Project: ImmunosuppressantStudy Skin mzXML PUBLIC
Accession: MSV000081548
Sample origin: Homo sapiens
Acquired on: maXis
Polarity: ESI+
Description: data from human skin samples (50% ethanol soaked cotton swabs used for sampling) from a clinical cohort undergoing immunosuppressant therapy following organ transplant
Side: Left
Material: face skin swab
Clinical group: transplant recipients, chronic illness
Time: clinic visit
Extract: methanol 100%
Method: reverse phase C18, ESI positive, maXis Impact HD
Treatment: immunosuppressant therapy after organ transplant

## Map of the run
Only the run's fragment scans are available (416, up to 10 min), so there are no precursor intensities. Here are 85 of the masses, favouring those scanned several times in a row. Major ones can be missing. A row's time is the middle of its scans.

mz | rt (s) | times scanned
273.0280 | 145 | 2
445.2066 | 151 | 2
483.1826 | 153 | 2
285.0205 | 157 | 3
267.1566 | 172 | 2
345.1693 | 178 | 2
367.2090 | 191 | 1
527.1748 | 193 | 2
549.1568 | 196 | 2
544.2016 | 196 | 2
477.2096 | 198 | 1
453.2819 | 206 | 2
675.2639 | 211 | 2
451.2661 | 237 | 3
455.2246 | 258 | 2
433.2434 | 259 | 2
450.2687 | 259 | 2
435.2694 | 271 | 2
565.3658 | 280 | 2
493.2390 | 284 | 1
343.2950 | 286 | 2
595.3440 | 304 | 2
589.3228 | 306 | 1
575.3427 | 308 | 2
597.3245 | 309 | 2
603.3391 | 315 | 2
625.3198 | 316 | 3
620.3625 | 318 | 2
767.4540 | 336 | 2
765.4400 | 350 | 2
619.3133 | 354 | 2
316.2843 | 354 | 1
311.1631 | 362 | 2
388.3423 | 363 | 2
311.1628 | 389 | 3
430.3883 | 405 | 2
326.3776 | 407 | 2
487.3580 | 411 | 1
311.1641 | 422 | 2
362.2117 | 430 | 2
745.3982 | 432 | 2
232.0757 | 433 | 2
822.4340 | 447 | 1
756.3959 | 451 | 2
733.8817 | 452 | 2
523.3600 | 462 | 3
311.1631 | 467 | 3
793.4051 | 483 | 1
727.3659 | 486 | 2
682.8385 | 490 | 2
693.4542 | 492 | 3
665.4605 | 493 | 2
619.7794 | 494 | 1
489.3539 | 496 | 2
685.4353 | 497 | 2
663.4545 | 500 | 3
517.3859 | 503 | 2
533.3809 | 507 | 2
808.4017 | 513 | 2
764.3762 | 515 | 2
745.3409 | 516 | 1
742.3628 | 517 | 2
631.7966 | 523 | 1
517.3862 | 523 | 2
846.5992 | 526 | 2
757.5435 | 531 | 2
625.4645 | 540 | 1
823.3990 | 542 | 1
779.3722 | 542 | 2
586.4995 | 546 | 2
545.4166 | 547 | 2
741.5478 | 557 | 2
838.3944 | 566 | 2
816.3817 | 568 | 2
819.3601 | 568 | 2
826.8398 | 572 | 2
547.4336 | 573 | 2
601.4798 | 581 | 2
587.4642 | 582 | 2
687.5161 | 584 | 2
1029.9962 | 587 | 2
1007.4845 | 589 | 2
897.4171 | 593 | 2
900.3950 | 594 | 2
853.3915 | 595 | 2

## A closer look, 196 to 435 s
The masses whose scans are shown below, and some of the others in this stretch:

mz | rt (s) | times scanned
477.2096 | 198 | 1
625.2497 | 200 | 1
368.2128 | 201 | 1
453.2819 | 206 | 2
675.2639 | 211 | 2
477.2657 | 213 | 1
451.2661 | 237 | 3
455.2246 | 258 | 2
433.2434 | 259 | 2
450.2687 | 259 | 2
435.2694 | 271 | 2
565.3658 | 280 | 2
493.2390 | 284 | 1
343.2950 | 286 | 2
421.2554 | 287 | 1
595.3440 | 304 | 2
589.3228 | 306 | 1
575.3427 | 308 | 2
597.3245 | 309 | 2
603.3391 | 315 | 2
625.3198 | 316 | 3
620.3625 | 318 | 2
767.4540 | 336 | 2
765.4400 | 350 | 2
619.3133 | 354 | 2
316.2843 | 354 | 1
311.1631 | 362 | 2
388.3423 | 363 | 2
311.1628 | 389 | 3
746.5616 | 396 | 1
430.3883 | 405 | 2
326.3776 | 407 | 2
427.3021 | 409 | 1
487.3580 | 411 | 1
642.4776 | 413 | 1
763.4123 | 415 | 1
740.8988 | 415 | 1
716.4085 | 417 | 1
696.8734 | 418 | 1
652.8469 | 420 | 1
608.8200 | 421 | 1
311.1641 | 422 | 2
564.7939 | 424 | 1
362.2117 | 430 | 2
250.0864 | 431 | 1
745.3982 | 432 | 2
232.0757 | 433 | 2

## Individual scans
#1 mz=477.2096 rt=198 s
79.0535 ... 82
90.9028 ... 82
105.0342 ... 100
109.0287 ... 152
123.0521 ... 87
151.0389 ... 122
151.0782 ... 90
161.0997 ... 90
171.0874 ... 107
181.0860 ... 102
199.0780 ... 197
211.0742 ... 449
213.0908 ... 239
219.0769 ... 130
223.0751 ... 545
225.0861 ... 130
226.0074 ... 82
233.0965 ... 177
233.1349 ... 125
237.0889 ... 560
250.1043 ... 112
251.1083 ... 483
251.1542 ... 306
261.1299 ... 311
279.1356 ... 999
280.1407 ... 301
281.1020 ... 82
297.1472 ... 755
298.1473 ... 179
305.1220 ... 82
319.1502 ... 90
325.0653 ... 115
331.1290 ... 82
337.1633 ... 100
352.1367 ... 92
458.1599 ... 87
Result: Tentative composition C25H33O9+. A better scan would help confirm this.

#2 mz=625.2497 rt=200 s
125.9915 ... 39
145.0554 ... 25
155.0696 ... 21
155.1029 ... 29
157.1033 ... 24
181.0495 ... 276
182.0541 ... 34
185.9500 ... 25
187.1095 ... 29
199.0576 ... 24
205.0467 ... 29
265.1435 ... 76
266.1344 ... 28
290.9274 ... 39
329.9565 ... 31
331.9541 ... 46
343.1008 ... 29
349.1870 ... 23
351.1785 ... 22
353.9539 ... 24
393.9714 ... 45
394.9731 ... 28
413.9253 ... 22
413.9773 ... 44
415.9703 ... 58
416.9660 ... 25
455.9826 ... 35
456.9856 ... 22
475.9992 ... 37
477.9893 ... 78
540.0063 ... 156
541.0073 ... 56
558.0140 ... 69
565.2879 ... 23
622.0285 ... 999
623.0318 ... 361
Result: Tentative composition C30H41O14+. Much of the strong signal is not assigned to this ion.

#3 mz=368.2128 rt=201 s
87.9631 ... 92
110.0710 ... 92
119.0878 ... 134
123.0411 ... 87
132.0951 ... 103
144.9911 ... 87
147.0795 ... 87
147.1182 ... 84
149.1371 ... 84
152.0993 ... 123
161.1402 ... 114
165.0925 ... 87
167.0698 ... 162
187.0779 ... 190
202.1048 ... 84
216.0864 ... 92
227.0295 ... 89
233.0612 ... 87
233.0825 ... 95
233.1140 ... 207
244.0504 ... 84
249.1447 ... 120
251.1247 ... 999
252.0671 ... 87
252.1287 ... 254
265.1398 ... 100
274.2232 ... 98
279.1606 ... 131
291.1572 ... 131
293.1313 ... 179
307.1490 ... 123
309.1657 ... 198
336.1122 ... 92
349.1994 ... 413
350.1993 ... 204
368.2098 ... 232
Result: Tentative composition C22H27FN3O+.
Chance of each structure for C22H26FN3O [M+H]+:
- 5f-cumyl-pinaca, CC(C)(NC(=O)c1nn(CCCCCF)c2ccccc12)c1ccccc1 (32%)
- 5F-CUMYL-P7AICA, CC(C)(NC(=O)c1cn(CCCCCF)c2ncccc12)c1ccccc1 (8%)
- not listed (60%)
Peak formulas, by exact mass:
- 368.2098 precursor
- 309.1657 C21H22FO+
- 307.1490 C21H20FO+
- 293.1313 C18H16FN3+•
- 279.1606 C19H21NO+•
- 265.1398 C19H18F+
- 152.0993 C10H13F+•
- 147.1182 C8H16FO+
- 110.0710 C5H8N3+

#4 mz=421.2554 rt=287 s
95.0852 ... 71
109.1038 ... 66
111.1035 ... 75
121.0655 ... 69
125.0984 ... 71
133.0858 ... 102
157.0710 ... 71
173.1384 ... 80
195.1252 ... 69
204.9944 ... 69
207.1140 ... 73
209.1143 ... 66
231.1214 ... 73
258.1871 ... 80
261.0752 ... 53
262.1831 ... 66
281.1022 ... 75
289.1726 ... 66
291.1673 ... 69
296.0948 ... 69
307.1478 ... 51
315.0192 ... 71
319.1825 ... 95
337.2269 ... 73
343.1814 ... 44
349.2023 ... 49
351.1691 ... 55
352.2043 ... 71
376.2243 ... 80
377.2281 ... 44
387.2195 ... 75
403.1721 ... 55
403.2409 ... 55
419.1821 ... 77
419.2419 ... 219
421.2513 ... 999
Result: Small ions: 121.0655 C8H9O+, 95.0852 C7H11+. Formula: undetermined. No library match.

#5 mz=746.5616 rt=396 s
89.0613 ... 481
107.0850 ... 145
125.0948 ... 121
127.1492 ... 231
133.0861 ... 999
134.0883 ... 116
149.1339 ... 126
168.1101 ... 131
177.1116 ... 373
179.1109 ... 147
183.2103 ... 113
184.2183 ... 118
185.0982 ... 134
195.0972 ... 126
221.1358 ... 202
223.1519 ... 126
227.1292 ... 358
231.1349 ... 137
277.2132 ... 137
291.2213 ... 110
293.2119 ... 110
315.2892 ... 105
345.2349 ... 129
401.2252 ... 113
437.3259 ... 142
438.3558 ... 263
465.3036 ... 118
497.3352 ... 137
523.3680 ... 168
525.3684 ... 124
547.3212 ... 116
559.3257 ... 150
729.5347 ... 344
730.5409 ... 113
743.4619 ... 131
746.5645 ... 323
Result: The ion is C37H80NO13+. A better scan would help confirm this.

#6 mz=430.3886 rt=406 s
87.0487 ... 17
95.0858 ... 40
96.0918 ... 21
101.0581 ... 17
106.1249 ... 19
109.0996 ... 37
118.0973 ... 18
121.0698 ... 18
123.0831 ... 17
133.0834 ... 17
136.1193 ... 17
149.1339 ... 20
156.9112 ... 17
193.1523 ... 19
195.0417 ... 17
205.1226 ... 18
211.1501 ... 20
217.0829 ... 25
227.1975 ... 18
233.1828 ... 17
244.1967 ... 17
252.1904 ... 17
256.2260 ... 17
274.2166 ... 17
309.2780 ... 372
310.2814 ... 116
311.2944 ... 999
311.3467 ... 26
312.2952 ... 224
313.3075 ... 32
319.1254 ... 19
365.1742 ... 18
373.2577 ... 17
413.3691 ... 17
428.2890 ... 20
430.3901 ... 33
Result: [M]+ of C25H52NO4; a weak lead is bis(2-hydroxyethyl)-methyl-(2-octadecanoyloxyethyl)azanium, CCCCCCCCCCCCCCCCCC(=O)OCC[N+](C)(CCO)CCO or something close to it. A better scan would help confirm this.
Peak formulas, by exact mass:
- 430.3901 precursor
- 311.2944 C20H39O2+
- 95.0858 C7H11+

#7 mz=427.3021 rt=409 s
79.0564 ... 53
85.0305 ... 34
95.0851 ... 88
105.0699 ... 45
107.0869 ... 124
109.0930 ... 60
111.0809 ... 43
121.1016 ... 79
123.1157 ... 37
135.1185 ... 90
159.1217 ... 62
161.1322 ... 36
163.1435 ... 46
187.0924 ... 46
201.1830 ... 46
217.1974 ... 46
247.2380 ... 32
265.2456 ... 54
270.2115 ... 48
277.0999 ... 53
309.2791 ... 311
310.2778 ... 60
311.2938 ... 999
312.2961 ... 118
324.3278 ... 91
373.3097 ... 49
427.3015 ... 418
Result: Likely formula C22H44O6 ([M+Na]+, ion C22H44NaO6+). Likely class: Glycerolipids. This ion alone may not settle the call.
Peak formulas, by exact mass:
- 427.3015 precursor
- 311.2938 C20H39O2+
- 309.2791 C20H37O2+
- 121.1016 C9H13+
- 111.0809 C7H11O+
- 105.0699 C8H9+
- 95.0851 C7H11+

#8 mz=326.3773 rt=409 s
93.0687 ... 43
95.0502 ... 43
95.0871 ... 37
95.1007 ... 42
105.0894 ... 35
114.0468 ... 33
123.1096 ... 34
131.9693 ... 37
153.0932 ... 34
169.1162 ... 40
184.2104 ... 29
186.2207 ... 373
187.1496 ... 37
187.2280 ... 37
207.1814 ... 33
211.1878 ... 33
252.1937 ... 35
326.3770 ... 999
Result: Likely formula C22H48N ([M]+, ion C22H48N+). Likely class: Organonitrogen compounds.
Peak formulas, by exact mass:
- 326.3770 precursor
- 186.2207 C12H28N+

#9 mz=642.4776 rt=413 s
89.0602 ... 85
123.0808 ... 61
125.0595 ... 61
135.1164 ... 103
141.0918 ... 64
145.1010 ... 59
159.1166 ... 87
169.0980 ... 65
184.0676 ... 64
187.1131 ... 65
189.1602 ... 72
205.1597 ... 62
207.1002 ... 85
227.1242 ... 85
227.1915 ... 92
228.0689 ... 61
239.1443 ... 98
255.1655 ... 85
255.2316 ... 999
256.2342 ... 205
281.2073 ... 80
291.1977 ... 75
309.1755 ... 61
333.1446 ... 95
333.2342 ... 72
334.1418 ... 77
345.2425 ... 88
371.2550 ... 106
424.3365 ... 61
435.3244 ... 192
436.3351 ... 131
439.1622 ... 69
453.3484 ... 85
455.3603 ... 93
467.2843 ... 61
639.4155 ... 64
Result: Small ions: 159.1166 C12H15+, 145.1010 C11H13+, 141.0918 C8H13O2+, 135.1164 C10H15+, 123.0808 C8H11O+, 89.0602 C4H9O2+. Formula: undetermined. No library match.

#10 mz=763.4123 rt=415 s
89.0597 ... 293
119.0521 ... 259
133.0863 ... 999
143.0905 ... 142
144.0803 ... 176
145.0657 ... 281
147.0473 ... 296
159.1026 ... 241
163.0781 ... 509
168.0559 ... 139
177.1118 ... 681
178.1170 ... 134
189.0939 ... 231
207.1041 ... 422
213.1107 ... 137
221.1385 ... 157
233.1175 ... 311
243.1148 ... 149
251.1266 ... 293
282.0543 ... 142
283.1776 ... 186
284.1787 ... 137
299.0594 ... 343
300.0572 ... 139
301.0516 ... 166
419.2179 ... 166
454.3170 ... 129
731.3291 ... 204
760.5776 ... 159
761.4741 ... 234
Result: Small ions: 159.1026 C8H15O3+, 144.0803 C10H10N+, 89.0597 C4H9O2+. Commonly read as 89.0597 (polyethylene glycol unit), though other structures fit. Formula: undetermined. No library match.

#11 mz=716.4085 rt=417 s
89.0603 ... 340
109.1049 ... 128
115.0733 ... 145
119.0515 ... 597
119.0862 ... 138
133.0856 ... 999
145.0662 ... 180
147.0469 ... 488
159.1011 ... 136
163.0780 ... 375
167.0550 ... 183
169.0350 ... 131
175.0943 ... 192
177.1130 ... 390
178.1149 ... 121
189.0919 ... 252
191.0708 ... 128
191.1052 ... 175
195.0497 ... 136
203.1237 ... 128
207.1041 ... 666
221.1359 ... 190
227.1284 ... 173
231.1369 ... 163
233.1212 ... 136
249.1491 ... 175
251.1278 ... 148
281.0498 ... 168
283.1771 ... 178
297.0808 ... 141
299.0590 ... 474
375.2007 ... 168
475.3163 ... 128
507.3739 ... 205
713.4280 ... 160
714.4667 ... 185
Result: Small ions: 119.0862 C9H11+, 89.0603 C4H9O2+. Commonly read as 89.0603 (polyethylene glycol unit), though other structures fit. Formula: undetermined. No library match.

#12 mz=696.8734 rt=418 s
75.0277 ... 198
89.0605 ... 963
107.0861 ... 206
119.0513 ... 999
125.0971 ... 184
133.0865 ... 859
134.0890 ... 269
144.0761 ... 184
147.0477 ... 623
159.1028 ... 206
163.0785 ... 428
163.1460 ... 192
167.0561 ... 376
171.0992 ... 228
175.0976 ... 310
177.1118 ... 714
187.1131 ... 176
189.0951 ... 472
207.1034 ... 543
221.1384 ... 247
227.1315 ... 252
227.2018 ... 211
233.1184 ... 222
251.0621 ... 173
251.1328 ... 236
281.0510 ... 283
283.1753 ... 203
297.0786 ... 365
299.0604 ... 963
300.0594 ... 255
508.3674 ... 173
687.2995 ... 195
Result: Small ions: 144.0761 C5H10N3O2+, 125.0971 C8H13O+, 107.0861 C8H11+, 89.0605 C4H9O2+. Commonly read as 89.0605 (polyethylene glycol unit), though other structures fit. Formula: undetermined. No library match.

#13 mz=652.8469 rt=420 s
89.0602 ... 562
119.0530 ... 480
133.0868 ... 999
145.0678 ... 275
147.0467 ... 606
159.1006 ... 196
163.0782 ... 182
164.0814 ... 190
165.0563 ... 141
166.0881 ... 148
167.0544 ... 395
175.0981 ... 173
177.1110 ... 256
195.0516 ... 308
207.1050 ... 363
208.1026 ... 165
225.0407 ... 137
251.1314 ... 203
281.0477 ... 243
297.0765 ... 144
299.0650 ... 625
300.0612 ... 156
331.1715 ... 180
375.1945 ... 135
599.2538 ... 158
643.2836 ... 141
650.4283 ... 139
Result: Small ions: 89.0602 C4H9O2+. Commonly read as 89.0602 (polyethylene glycol unit), though other structures fit. Formula: undetermined. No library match.

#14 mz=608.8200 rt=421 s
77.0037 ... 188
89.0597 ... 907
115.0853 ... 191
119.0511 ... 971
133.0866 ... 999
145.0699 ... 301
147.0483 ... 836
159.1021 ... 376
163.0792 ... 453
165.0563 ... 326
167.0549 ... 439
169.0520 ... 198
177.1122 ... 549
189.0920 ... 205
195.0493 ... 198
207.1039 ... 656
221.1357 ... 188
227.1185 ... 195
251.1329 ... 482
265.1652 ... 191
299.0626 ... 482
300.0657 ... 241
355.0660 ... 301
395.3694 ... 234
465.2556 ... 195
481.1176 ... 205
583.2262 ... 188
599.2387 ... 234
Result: Small ions: 159.1021 C8H15O3+, 89.0597 C4H9O2+. Commonly read as 89.0597 (polyethylene glycol unit), though other structures fit. Formula: undetermined. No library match.

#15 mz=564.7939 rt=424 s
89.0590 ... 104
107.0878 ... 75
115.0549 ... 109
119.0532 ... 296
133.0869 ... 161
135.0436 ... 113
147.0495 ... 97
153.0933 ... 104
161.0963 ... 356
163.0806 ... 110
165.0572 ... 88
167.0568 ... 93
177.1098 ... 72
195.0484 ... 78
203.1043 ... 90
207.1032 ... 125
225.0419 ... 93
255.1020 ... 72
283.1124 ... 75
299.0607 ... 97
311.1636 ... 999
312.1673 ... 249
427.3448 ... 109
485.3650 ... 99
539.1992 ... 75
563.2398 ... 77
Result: Small ions: 115.0549 C9H7+, 89.0590 C4H9O2+. Formula: undetermined. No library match.

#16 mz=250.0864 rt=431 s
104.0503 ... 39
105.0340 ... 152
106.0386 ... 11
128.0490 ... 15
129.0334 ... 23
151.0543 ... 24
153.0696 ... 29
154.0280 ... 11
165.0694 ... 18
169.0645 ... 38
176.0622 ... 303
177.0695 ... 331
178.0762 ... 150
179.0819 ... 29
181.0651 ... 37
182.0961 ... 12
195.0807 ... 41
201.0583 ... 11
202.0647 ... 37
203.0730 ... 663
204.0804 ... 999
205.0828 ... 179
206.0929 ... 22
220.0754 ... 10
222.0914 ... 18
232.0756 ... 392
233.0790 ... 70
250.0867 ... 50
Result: [M+H]+ of C16H11NO2. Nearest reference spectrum 2-Cyano-3,3-diphenylacrylic acid, N#CC(C(=O)O)=C(c1ccccc1)c1ccccc1; the fit is partial, so an isomer is as likely.
Peak formulas, by exact mass:
- 250.0867 precursor
- 232.0756 C16H10NO+
- 204.0804 C15H10N+
- 203.0730 C15H9N+•
- 177.0695 C14H9+
- 176.0622 C14H8+•
- 105.0340 C7H5O+

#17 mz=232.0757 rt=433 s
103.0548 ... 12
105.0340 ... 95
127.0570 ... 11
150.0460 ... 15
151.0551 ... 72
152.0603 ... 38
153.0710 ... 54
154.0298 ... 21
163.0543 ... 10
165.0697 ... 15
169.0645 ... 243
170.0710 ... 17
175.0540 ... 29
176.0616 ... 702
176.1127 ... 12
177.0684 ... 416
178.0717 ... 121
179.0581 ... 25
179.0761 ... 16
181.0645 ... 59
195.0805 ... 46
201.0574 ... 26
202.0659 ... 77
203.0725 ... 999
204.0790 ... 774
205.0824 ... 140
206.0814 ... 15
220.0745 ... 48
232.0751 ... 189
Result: Appears at about the same time as scan 16, and together they fit one molecule, C16H11NO2, as [M+H]+ there and [M+H-H2O]+ here. So this ion is probably C16H10NO+.
Peak formulas, by exact mass:
- 232.0751 precursor
- 203.0725 C15H9N+•
- 202.0659 C15H8N+
- 176.0616 C14H8+•
- 151.0551 C12H7+
- 105.0340 C7H5O+

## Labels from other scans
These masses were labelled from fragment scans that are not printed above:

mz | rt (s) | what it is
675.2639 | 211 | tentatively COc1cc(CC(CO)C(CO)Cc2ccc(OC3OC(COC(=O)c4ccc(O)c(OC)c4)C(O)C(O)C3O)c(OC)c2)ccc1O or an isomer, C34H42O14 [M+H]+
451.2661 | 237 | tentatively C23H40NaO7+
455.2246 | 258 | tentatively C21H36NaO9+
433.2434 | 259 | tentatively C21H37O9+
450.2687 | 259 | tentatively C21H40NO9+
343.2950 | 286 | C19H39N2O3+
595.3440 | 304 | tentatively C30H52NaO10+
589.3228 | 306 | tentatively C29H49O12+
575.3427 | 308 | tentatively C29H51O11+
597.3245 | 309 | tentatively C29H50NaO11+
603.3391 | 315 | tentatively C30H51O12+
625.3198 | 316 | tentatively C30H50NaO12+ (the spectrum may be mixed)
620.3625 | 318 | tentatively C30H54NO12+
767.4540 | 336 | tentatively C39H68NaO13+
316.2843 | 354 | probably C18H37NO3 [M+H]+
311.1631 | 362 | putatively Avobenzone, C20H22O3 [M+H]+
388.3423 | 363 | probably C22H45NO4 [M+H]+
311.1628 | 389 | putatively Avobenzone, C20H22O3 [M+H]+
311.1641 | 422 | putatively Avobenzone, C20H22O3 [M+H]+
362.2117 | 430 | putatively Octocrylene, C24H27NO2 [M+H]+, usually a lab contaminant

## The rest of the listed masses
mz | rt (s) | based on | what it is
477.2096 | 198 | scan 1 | tentatively C25H33O9+
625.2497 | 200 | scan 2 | tentatively C30H41O14+ (the spectrum may be mixed)
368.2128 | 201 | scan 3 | tentatively C22H27FN3O+
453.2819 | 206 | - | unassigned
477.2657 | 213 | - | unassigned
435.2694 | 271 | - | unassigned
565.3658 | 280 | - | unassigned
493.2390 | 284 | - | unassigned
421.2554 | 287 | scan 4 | unassigned
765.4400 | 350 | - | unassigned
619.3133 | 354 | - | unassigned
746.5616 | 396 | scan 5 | probably C37H80NO13+
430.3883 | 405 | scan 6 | tentatively bis(2-hydroxyethyl)-methyl-(2-octadecanoyloxyethyl)azanium or an isomer, C25H52NO4 [M]+, usually a lab contaminant
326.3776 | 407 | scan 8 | probably C22H48N [M]+
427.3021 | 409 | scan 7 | probably C22H44O6 [M+Na]+
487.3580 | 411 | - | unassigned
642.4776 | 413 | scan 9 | unassigned
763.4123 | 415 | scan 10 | unassigned
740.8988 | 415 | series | likely an ethoxylated polymer, in a series 44.026 Da apart in neutral mass
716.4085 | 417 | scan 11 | unassigned
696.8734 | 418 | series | likely an ethoxylated polymer, in a series 44.026 Da apart in neutral mass
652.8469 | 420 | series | likely an ethoxylated polymer, in a series 44.026 Da apart in neutral mass
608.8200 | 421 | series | likely an ethoxylated polymer, in a series 44.026 Da apart in neutral mass
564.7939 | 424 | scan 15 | unassigned
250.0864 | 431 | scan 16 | tentatively 2-Cyano-3,3-diphenylacrylic acid or an isomer, C16H11NO2 [M+H]+
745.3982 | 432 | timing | probably [2M+Na]+ of the molecule that gives 362.2117 (putatively Octocrylene), usually a lab contaminant
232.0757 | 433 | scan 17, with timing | probably [M+H-H2O]+ of the molecule that gives 250.0864 (tentatively 2-Cyano-3,3-diphenylacrylic acid or an isomer)

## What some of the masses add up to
- At 430 s, 2 masses probably come from one molecule, putatively Octocrylene (C24H27NO2), usually a lab contaminant: 362.2117 [M+H]+ and 745.3982 [2M+Na]+.
- At 431 s, 2 masses probably come from one molecule, tentatively 2-Cyano-3,3-diphenylacrylic acid or an isomer (C16H11NO2): 250.0864 [M+H]+ and 232.0757 [M+H-H2O]+.